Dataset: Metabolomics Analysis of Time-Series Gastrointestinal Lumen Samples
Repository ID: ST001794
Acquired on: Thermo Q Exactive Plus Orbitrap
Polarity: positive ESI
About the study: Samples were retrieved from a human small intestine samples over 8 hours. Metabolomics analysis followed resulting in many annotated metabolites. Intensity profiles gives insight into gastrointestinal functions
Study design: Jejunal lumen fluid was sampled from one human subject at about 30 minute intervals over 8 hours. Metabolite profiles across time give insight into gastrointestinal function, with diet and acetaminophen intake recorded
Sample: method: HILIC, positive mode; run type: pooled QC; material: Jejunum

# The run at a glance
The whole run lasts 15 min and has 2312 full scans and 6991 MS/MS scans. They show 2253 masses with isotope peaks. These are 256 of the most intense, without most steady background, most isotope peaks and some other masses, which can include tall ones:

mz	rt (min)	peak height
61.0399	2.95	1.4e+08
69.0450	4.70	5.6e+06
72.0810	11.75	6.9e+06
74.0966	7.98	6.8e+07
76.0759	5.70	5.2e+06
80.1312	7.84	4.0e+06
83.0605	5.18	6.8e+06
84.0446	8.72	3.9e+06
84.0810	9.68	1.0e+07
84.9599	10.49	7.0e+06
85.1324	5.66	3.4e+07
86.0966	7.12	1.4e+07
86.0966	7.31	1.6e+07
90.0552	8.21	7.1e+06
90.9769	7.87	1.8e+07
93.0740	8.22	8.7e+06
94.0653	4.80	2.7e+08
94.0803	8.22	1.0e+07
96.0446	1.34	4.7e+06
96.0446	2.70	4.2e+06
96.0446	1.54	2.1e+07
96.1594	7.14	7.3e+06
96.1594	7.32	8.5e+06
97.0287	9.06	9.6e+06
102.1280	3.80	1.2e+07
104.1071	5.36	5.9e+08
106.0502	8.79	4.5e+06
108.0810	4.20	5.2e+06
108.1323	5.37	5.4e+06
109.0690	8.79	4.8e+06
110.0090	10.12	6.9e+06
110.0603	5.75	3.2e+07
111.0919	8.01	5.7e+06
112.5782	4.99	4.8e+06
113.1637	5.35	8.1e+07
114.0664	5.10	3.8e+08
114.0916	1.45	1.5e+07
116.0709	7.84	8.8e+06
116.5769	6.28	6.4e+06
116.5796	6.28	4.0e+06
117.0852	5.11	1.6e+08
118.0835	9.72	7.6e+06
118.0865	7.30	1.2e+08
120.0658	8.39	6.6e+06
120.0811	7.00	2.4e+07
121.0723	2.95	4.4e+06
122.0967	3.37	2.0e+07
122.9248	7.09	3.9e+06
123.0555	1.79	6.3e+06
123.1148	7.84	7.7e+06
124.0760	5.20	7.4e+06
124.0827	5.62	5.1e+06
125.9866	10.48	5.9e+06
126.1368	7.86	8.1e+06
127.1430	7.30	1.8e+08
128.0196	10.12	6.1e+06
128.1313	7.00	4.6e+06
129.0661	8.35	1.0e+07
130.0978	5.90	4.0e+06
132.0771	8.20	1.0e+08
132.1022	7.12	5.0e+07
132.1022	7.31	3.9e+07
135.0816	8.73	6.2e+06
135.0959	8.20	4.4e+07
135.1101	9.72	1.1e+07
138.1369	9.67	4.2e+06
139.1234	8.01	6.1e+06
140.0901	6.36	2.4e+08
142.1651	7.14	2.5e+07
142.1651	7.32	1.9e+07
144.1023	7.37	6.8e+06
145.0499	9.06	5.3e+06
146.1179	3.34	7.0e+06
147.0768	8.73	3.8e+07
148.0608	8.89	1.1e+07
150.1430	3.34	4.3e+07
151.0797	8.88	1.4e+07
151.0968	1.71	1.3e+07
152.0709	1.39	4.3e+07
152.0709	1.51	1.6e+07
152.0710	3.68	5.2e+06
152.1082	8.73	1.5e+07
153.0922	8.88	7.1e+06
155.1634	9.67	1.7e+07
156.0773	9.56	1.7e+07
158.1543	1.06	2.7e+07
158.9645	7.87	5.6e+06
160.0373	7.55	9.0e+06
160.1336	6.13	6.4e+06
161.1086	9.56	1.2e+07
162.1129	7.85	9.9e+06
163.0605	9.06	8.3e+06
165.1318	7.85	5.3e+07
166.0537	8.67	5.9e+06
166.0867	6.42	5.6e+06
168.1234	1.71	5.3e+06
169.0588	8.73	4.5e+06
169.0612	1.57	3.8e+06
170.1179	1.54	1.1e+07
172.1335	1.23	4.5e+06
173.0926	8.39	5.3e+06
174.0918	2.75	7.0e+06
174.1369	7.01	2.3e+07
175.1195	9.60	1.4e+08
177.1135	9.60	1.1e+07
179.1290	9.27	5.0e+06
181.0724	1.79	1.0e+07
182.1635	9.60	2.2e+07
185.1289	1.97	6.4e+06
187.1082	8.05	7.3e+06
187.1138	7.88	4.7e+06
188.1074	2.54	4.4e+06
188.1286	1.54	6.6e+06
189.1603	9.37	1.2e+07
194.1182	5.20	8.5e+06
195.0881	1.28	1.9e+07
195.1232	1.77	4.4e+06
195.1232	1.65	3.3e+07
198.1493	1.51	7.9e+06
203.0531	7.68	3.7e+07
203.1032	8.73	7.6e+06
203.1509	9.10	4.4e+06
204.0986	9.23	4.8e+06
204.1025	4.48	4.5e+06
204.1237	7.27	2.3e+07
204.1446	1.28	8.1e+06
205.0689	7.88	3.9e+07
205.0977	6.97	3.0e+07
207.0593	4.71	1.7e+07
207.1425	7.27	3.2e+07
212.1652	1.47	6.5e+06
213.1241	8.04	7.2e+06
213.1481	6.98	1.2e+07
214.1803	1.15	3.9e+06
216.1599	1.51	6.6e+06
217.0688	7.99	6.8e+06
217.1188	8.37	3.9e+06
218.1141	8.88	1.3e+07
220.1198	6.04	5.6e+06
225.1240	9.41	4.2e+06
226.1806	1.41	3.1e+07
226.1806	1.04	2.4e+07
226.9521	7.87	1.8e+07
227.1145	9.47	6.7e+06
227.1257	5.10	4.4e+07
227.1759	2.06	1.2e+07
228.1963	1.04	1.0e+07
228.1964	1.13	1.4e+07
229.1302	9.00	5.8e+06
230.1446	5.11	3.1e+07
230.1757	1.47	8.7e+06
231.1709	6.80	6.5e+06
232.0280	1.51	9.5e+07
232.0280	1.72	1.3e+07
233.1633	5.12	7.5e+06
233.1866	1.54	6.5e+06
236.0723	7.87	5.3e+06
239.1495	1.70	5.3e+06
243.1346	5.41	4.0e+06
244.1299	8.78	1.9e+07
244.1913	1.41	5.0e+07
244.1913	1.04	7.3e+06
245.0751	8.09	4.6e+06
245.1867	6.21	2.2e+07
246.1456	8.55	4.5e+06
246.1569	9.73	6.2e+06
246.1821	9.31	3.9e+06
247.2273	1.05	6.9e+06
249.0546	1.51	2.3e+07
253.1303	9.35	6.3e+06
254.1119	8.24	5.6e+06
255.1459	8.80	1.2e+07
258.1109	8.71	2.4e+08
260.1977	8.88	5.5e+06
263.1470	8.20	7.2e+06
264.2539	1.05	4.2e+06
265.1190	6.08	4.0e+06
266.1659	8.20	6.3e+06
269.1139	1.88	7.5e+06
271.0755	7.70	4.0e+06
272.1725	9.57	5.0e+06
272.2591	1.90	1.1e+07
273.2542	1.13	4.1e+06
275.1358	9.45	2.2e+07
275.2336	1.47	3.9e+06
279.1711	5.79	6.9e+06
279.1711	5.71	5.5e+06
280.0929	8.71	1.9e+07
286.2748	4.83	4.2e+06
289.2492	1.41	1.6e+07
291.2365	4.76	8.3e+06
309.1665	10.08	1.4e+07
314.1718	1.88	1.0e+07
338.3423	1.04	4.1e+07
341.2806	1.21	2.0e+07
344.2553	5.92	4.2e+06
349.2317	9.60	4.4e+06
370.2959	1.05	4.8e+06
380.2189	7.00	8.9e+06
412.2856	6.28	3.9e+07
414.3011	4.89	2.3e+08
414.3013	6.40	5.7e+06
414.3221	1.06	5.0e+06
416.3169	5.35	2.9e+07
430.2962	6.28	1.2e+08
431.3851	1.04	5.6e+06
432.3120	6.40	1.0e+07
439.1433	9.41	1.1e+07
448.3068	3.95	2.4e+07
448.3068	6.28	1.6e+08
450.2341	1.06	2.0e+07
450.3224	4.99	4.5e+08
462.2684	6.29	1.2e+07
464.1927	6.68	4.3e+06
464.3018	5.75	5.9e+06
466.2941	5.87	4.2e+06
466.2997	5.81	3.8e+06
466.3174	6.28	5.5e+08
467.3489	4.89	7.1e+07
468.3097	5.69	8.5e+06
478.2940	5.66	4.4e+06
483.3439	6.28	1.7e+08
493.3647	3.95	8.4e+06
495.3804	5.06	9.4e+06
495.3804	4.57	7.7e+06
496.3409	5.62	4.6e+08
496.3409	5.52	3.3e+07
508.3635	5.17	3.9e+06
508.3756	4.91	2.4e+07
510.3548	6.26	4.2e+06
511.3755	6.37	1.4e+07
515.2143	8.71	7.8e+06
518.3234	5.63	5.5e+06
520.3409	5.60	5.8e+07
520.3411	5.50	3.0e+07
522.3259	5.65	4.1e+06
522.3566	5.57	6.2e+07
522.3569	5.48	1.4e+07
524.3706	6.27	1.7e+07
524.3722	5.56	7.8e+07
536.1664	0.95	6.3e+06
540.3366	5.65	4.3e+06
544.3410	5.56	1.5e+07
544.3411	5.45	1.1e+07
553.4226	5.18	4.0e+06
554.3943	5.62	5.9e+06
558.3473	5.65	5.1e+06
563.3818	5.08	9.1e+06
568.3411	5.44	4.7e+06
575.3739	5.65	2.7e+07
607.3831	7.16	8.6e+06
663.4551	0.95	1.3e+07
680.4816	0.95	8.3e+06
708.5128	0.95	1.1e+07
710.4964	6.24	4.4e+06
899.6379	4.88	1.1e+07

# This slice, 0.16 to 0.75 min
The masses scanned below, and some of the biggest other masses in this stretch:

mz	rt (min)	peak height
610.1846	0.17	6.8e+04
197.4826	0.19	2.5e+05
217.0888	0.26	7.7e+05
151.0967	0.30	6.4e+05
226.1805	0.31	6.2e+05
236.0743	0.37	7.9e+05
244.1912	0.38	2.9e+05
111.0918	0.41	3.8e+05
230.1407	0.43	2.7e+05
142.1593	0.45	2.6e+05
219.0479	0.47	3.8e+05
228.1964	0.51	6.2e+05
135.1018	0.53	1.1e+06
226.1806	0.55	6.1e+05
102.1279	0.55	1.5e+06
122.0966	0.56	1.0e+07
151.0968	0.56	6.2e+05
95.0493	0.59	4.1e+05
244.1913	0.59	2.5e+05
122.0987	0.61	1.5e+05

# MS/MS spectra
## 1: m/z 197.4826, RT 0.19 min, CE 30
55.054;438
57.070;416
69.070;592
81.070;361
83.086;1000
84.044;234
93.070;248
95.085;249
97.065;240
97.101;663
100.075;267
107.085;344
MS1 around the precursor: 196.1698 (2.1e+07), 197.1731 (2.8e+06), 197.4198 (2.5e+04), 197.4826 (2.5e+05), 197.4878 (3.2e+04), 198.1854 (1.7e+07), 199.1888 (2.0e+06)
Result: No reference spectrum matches. Formula: undetermined. The spectrum may be mixed.

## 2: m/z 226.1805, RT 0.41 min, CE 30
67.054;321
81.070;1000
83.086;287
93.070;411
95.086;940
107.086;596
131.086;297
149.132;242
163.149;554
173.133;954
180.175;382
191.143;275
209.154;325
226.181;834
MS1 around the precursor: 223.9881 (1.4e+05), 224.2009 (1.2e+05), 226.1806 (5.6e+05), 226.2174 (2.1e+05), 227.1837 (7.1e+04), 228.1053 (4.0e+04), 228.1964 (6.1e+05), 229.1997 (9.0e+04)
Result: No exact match. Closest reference: Brassylic acid, O=C(O)CCCCCCCCCCCC(=O)O ([M+H-H2O]+ 227.1642), shifted by -0.9840 (+HN -O). Ion formula C13H24NO2+. The link is tentative.
Peaks: 226.181: C13H24NO2+ (precursor) | 209.154: C13H21O2+ | 191.143: C13H19O+ | 180.175: C12H22N+ | 173.133: C13H17+ | 163.149: C12H19+ | 149.132: C11H17+ | 131.086: C10H11+ | 107.086: C8H11+ | 95.086: C7H11+ | 93.070: C7H9+ | 83.086: C6H11+ | 81.070: C6H9+

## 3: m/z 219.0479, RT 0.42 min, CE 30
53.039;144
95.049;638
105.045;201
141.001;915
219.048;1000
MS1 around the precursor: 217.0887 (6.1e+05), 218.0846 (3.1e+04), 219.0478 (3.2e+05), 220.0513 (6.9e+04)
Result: Composition C12H11O2S+; not identified further. Confidence 1.00. Likely class: Benzene and substituted derivatives.
Peaks: 219.048: C12H11O2S+ (precursor) | 141.001: C6H5O2S+ | 95.049: C6H7O+ | 53.039: C4H5+

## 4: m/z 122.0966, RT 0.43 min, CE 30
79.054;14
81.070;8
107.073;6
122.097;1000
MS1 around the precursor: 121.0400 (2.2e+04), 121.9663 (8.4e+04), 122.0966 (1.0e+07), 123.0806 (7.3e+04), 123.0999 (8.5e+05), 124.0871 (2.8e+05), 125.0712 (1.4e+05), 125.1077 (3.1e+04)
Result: Composition C8H12N+; not identified further. Confidence 1.00.
Peaks: 122.097: C8H12N+ (precursor) | 107.073: C7H9N+• | 81.070: C6H9+ | 79.054: C6H7+

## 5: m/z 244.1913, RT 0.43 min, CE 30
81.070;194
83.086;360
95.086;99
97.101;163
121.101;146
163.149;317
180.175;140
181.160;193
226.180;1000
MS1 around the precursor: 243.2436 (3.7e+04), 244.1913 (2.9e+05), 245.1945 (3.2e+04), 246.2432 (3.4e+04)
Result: Likely formula C13H25NO3 ([M+H]+, ion C13H26NO3+). Confidence 0.96. Likely class: Fatty Acyls.
Candidates for C13H25NO3 [M+H]+, with the chance of each: 12-formamidododecanoic acid, O=CNCCCCCCCCCCCC(=O)O, p=0.16 | N-Undecanoylglycine, CCCCCCCCCCC(=O)NCC(=O)O, p=0.09 | 13-amino-13-oxotridecanoic acid, NC(=O)CCCCCCCCCCCC(=O)O (in silico), p=0.03 | something else, p=0.72
Peaks: 226.180: C13H24NO2+ | 181.160: C12H21O+ | 180.175: C12H22N+ | 163.149: C12H19+ | 121.101: C9H13+ | 97.101: C7H13+ | 95.086: C7H11+ | 83.086: C6H11+ | 81.070: C6H9+

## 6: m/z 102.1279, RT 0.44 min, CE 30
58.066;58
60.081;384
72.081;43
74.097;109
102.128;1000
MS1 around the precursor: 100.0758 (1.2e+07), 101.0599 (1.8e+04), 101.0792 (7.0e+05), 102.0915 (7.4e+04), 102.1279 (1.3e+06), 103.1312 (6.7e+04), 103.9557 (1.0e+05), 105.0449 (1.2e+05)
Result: Composition C6H16N+; not identified further. Confidence 1.00. Likely class: Organonitrogen compounds.
Peaks: 102.128: C6H16N+ (precursor) | 74.097: C4H12N+ | 72.081: C4H10N+ | 60.081: C3H10N+ | 58.066: C3H8N+

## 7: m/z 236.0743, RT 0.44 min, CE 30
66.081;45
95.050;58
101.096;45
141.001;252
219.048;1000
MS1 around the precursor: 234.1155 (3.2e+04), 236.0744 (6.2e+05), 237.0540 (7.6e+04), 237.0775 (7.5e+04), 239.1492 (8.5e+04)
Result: [M+NH4]+ of C12H10O2S: Diphenylsulfone, O=S(=O)(c1ccccc1)c1ccccc1. Confidence 0.95. Likely class: Benzene and substituted derivatives.
Candidates for C12H10O2S [M+NH4]+, with the chance of each: Diphenylsulfone, O=S(=O)(c1ccccc1)c1ccccc1, p=0.95 | something else, p=0.05
Peaks: 219.048: C12H11O2S+ | 141.001: C6H5O2S+ (*S(=O)(=O)c1ccccc1) | 95.050: C6H7O+

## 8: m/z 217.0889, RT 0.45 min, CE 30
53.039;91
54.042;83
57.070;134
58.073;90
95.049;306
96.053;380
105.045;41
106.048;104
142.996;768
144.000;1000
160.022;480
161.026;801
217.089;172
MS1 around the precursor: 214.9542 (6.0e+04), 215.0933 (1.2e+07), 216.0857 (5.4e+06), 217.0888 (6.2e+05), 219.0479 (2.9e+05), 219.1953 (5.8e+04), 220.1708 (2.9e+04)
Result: Probably not a sample metabolite as such: magnesium adduct ion, MgC4H16N3O4Na+. Confidence 0.55.

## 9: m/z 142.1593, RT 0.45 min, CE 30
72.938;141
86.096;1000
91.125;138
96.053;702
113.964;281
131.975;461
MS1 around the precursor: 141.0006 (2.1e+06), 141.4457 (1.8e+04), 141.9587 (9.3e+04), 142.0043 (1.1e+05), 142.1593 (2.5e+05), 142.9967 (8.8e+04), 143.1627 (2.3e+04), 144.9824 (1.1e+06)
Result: Composition C9H20N+; not identified further. Some main peaks are unassigned, so the spectrum may be mixed.

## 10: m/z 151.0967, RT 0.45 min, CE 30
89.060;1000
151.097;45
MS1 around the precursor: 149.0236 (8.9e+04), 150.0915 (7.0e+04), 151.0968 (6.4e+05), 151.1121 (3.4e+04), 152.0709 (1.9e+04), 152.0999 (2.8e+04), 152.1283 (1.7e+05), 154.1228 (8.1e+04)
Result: Likely formula C6H14O4 ([M+H]+, ion C6H15O4+). Confidence 0.77.
Candidates for C6H14O4 [M+H]+, with the chance of each: Triethylene glycol, OCCOCCOCCO, p=0.37 | something else, p=0.63
Peaks: 151.097: C6H15O4+ (precursor) | 89.060: C4H9O2+

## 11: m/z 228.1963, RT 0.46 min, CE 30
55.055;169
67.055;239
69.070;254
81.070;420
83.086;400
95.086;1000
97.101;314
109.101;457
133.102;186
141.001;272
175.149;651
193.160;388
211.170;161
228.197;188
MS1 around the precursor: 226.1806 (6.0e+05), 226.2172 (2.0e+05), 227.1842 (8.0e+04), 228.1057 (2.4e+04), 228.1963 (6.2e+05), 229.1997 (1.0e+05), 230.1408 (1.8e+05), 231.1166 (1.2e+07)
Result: Composition C13H26NO2+; not identified further. Confidence 1.00. Likely class: Fatty Acyls.
Peaks: 228.197: C13H26NO2+ (precursor) | 211.170: C13H23O2+ | 193.160: C13H21O+ | 175.149: C13H19+ | 133.102: C10H13+ | 109.101: C8H13+ | 97.101: C7H13+ | 95.086: C7H11+ | 83.086: C6H11+ | 81.070: C6H9+ | 69.070: C5H9+ | 67.055: C5H7+ | 55.055: C4H7+

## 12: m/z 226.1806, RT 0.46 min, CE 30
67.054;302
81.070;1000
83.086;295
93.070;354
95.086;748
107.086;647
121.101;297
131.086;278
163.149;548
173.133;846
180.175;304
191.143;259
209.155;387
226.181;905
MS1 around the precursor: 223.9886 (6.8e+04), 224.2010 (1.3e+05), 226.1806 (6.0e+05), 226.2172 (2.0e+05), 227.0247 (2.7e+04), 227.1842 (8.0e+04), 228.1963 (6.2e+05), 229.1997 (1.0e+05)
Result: Composition C13H24NO2+; not identified further. Confidence 1.00.
Peaks: 226.181: C13H24NO2+ (precursor) | 209.155: C13H21O2+ | 191.143: C13H19O+ | 180.175: C12H22N+ | 173.133: C13H17+ | 163.149: C12H19+ | 131.086: C10H11+ | 121.101: C9H13+ | 107.086: C8H11+ | 95.086: C7H11+ | 93.070: C7H9+ | 83.086: C6H11+ | 81.070: C6H9+ | 67.054: C5H7+

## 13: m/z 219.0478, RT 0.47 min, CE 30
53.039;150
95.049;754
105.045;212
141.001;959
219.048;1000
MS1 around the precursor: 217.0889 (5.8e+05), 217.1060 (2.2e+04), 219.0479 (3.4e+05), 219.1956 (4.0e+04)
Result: Likely formula C12H10O2S ([M+H]+, ion C12H11O2S+). Confidence 1.00. Likely class: Benzene and substituted derivatives.
Candidates for C12H10O2S [M+H]+, with the chance of each: Diphenylsulfone, O=S(=O)(c1ccccc1)c1ccccc1, p=0.45 | something else, p=0.55
Peaks: 219.048: C12H11O2S+ (precursor) | 141.001: C6H5O2S+ | 95.049: C6H7O+ | 53.039: C4H5+

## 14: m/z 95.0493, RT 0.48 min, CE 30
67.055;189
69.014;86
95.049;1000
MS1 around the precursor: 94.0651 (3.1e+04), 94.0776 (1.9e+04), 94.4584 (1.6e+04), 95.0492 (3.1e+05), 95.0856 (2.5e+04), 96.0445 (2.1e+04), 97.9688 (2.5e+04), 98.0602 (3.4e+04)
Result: Composition C6H7O+; not identified further. This scan alone may not settle the call. Confidence 0.94.
Peaks: 95.049: C6H7O+ (precursor) | 67.055: C5H7+

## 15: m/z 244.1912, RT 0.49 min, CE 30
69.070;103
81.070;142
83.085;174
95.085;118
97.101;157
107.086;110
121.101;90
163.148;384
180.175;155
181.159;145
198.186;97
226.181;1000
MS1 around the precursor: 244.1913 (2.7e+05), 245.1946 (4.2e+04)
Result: Likely formula C13H25NO3 ([M+H]+, ion C13H26NO3+). Confidence 0.96. Likely class: Fatty Acyls.
Candidates for C13H25NO3 [M+H]+, with the chance of each: 12-formamidododecanoic acid, O=CNCCCCCCCCCCCC(=O)O, p=0.16 | N-Undecanoylglycine, CCCCCCCCCCC(=O)NCC(=O)O, p=0.09 | 13-amino-13-oxotridecanoic acid, NC(=O)CCCCCCCCCCCC(=O)O (in silico), p=0.03 | something else, p=0.72
Peaks: 226.181: C13H24NO2+ | 198.186: C12H24NO+ | 181.159: C12H21O+ | 180.175: C12H22N+ | 163.148: C12H19+ | 121.101: C9H13+ | 107.086: C8H11+ | 97.101: C7H13+ | 95.085: C7H11+ | 83.085: C6H11+ | 81.070: C6H9+ | 69.070: C5H9+

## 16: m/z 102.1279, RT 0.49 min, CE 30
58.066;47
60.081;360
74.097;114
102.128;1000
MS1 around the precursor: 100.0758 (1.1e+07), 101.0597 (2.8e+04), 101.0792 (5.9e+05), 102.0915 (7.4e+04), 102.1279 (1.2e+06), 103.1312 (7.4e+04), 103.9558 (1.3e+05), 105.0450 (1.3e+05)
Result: Composition C6H16N+; not identified further. Confidence 1.00. Likely class: Organonitrogen compounds.
Peaks: 102.128: C6H16N+ (precursor) | 74.097: C4H12N+ | 60.081: C3H10N+ | 58.066: C3H8N+

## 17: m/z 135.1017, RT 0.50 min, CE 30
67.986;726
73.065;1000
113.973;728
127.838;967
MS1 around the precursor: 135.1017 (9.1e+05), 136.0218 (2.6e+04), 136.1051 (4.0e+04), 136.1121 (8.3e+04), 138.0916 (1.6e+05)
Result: Ion formula probably C6H15O3+. Some main peaks are unassigned, so the spectrum may be mixed.

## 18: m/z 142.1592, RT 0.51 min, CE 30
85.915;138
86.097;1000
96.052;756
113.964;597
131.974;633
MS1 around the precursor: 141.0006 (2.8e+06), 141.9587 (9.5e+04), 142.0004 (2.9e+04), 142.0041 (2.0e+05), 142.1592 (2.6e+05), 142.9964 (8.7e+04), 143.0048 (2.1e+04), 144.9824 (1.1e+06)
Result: Composition C9H20N+; not identified further. Some main peaks are unassigned, so the spectrum may be mixed. The spectrum may be mixed.

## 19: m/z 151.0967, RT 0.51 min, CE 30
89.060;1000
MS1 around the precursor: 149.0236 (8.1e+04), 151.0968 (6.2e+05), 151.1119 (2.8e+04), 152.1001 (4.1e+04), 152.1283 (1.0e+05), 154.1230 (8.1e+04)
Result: Likely formula C6H14O4 ([M+H]+, ion C6H15O4+). Confidence 0.77.
Candidates for C6H14O4 [M+H]+, with the chance of each: Triethylene glycol, OCCOCCOCCO, p=0.41 | something else, p=0.59
Peaks: 89.060: C4H9O2+

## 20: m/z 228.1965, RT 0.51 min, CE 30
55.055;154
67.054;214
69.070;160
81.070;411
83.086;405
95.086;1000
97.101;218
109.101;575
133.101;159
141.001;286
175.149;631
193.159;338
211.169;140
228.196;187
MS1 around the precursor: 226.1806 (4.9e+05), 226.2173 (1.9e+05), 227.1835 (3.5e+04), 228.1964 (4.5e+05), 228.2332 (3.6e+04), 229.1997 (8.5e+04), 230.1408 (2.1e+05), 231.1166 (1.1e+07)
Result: Composition C13H26NO2+; not identified further. Confidence 1.00. Likely class: Fatty Acyls.
Peaks: 228.196: C13H26NO2+ (precursor) | 211.169: C13H23O2+ | 193.159: C13H21O+ | 175.149: C13H19+ | 133.101: C10H13+ | 109.101: C8H13+ | 97.101: C7H13+ | 95.086: C7H11+ | 83.086: C6H11+ | 81.070: C6H9+ | 69.070: C5H9+ | 67.054: C5H7+ | 55.055: C4H7+

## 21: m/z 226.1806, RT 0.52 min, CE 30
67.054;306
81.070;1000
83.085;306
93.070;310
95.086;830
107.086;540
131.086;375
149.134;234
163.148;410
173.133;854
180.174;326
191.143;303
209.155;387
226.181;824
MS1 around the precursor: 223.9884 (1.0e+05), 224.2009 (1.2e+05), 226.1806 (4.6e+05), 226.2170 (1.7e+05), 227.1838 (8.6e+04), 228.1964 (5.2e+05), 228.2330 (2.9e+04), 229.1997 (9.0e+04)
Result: Composition C13H24NO2+; not identified further. Confidence 1.00.
Peaks: 226.181: C13H24NO2+ (precursor) | 209.155: C13H21O2+ | 191.143: C13H19O+ | 180.174: C12H22N+ | 173.133: C13H17+ | 163.148: C12H19+ | 149.134: C11H17+ | 131.086: C10H11+ | 107.086: C8H11+ | 95.086: C7H11+ | 93.070: C7H9+ | 83.085: C6H11+ | 81.070: C6H9+ | 67.054: C5H7+

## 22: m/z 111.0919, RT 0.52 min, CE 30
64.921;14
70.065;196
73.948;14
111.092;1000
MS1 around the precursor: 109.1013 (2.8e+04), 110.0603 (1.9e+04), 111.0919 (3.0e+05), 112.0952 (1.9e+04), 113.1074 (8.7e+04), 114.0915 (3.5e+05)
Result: Composition C6H11N2+; not identified further. Confidence 0.98.
Peaks: 111.092: C6H11N2+ (precursor) | 70.065: C4H8N+

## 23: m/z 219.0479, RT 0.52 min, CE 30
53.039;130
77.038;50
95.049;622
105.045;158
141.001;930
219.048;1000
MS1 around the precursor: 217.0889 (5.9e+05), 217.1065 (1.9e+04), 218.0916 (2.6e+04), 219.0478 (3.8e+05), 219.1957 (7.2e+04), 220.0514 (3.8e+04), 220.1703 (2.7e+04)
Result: Likely formula C12H10O2S ([M+H]+, ion C12H11O2S+). Confidence 1.00. Likely class: Benzene and substituted derivatives.
Candidates for C12H10O2S [M+H]+, with the chance of each: Diphenylsulfone, O=S(=O)(c1ccccc1)c1ccccc1, p=0.45 | something else, p=0.55
Peaks: 219.048: C12H11O2S+ (precursor) | 141.001: C6H5O2S+ | 95.049: C6H7O+ | 77.038: C6H5+ | 53.039: C4H5+

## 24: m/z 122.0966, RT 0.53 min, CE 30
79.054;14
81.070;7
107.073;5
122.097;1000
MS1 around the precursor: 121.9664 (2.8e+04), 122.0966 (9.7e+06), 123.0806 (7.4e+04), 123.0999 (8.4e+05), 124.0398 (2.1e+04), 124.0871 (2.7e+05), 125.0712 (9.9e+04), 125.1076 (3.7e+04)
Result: Composition C8H12N+; not identified further. Confidence 1.00.
Peaks: 122.097: C8H12N+ (precursor) | 107.073: C7H9N+• | 81.070: C6H9+ | 79.054: C6H7+

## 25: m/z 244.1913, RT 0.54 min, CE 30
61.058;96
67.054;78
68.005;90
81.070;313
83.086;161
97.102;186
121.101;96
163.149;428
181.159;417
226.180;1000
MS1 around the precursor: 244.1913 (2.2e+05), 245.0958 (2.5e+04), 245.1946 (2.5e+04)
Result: Likely formula C13H25NO3 ([M+H]+, ion C13H26NO3+). Confidence 0.95. Likely class: Fatty Acyls.
Candidates for C13H25NO3 [M+H]+, with the chance of each: 12-formamidododecanoic acid, O=CNCCCCCCCCCCCC(=O)O, p=0.16 | N-Undecanoylglycine, CCCCCCCCCCC(=O)NCC(=O)O, p=0.09 | 13-amino-13-oxotridecanoic acid, NC(=O)CCCCCCCCCCCC(=O)O (in silico), p=0.03 | something else, p=0.72
Peaks: 226.180: C13H24NO2+ | 181.159: C12H21O+ | 163.149: C12H19+ | 121.101: C9H13+ | 97.102: C7H13+ | 83.086: C6H11+ | 81.070: C6H9+ | 67.054: C5H7+

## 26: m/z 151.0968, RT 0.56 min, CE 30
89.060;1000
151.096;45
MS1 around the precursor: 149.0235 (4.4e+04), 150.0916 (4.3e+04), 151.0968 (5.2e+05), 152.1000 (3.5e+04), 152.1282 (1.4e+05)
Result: Likely formula C6H14O4 ([M+H]+, ion C6H15O4+). Confidence 0.77.
Candidates for C6H14O4 [M+H]+, with the chance of each: Triethylene glycol, OCCOCCOCCO, p=0.41 | something else, p=0.59
Peaks: 151.096: C6H15O4+ (precursor) | 89.060: C4H9O2+

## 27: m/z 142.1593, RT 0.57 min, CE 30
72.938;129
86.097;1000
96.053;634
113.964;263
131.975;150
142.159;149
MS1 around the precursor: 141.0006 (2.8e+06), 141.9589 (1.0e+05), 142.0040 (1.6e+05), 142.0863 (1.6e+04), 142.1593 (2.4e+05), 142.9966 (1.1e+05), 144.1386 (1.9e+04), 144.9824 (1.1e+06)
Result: Composition C9H20N+; not identified further. Some main peaks are unassigned, so the spectrum may be mixed. The spectrum may be mixed.

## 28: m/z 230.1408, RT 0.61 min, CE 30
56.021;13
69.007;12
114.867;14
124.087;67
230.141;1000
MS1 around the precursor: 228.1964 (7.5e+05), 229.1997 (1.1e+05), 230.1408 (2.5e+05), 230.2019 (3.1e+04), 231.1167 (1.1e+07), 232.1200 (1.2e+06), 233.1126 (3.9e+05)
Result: Composition C12H16N5+; not identified further. This scan alone may not settle the call. Confidence 0.98.
Peaks: 230.141: C12H16N5+ (precursor) | 124.087: C6H10N3+

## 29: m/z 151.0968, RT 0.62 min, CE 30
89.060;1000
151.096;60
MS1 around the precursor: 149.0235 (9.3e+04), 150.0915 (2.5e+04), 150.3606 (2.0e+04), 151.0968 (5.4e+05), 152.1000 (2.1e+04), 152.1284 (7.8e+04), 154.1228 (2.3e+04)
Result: [M+H]+ of C6H14O4, probably Triethylene glycol, OCCOCCOCCO. Confidence 0.76. Likely class: Organooxygen compounds.
Candidates for C6H14O4 [M+H]+, with the chance of each: Triethylene glycol, OCCOCCOCCO, p=0.76 | something else, p=0.24
Peaks: 151.096: C6H15O4+ (precursor) | 89.060: C4H9O2+ (*CCOCCO)

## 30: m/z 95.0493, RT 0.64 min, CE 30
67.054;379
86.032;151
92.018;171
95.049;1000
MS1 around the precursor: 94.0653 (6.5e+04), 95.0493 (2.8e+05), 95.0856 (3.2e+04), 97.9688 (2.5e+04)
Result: Ion formula probably C6H7O+. Confidence 0.80.
Peaks: 95.049: C6H7O+ (precursor) | 67.054: C5H7+

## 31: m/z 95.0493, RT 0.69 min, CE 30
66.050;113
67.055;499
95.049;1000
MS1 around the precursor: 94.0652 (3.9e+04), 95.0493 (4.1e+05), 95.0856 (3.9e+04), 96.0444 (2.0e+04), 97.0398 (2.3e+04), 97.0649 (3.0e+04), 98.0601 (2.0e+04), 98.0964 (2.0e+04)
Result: Composition C6H7O+; not identified further. This scan alone may not settle the call. Confidence 0.93.
Peaks: 95.049: C6H7O+ (precursor) | 67.055: C5H7+

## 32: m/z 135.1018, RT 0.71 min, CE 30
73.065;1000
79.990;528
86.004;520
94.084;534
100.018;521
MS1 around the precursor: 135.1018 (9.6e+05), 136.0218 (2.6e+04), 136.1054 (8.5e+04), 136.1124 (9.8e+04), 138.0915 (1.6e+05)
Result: Likely formula C6H14O3 ([M+H]+, ion C6H15O3+). Some main peaks are unassigned, so the spectrum may be mixed.

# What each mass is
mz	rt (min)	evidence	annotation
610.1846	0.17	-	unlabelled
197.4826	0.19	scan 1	unlabelled
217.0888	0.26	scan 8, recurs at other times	probably a magnesium adduct ion (perhaps background, or a peak's tail)
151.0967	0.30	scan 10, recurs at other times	probably C6H14O4 [M+H]+ (perhaps background, or a peak's tail)
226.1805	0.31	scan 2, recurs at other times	C13H24NO2+ (perhaps background, or a peak's tail)
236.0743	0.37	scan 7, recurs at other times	Diphenylsulfone, C12H10O2S [M+NH4]+, usually a lab contaminant (perhaps background, or a peak's tail)
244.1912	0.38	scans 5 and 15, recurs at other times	probably C13H25NO3 [M+H]+ (perhaps background, or a peak's tail)
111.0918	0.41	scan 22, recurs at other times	C6H11N2+ (perhaps background, or a peak's tail)
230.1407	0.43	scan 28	probably C12H16N5+
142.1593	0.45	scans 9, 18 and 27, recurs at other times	probably C9H20N+ (the spectrum may be mixed) (perhaps background, or a peak's tail)
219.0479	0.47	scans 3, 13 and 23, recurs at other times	probably C12H10O2S [M+H]+ (perhaps background, or a peak's tail)
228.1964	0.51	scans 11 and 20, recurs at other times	C13H26NO2+ (perhaps background, or a peak's tail)
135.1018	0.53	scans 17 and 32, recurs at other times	probably C6H14O3 [M+H]+ (the spectrum may be mixed) (perhaps background, or a peak's tail)
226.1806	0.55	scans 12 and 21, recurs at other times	C13H24NO2+ (perhaps background, or a peak's tail)
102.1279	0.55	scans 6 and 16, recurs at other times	C6H16N+ (perhaps background, or a peak's tail)
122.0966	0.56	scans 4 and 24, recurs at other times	C8H12N+ (perhaps background, or a peak's tail)
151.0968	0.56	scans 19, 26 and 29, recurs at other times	likely Triethylene glycol, C6H14O4 [M+H]+, usually a lab contaminant (perhaps background, or a peak's tail)
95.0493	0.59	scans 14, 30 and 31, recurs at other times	probably C6H7O+ (perhaps background, or a peak's tail)
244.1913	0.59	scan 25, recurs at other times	probably C13H25NO3 [M+H]+ (perhaps background, or a peak's tail)
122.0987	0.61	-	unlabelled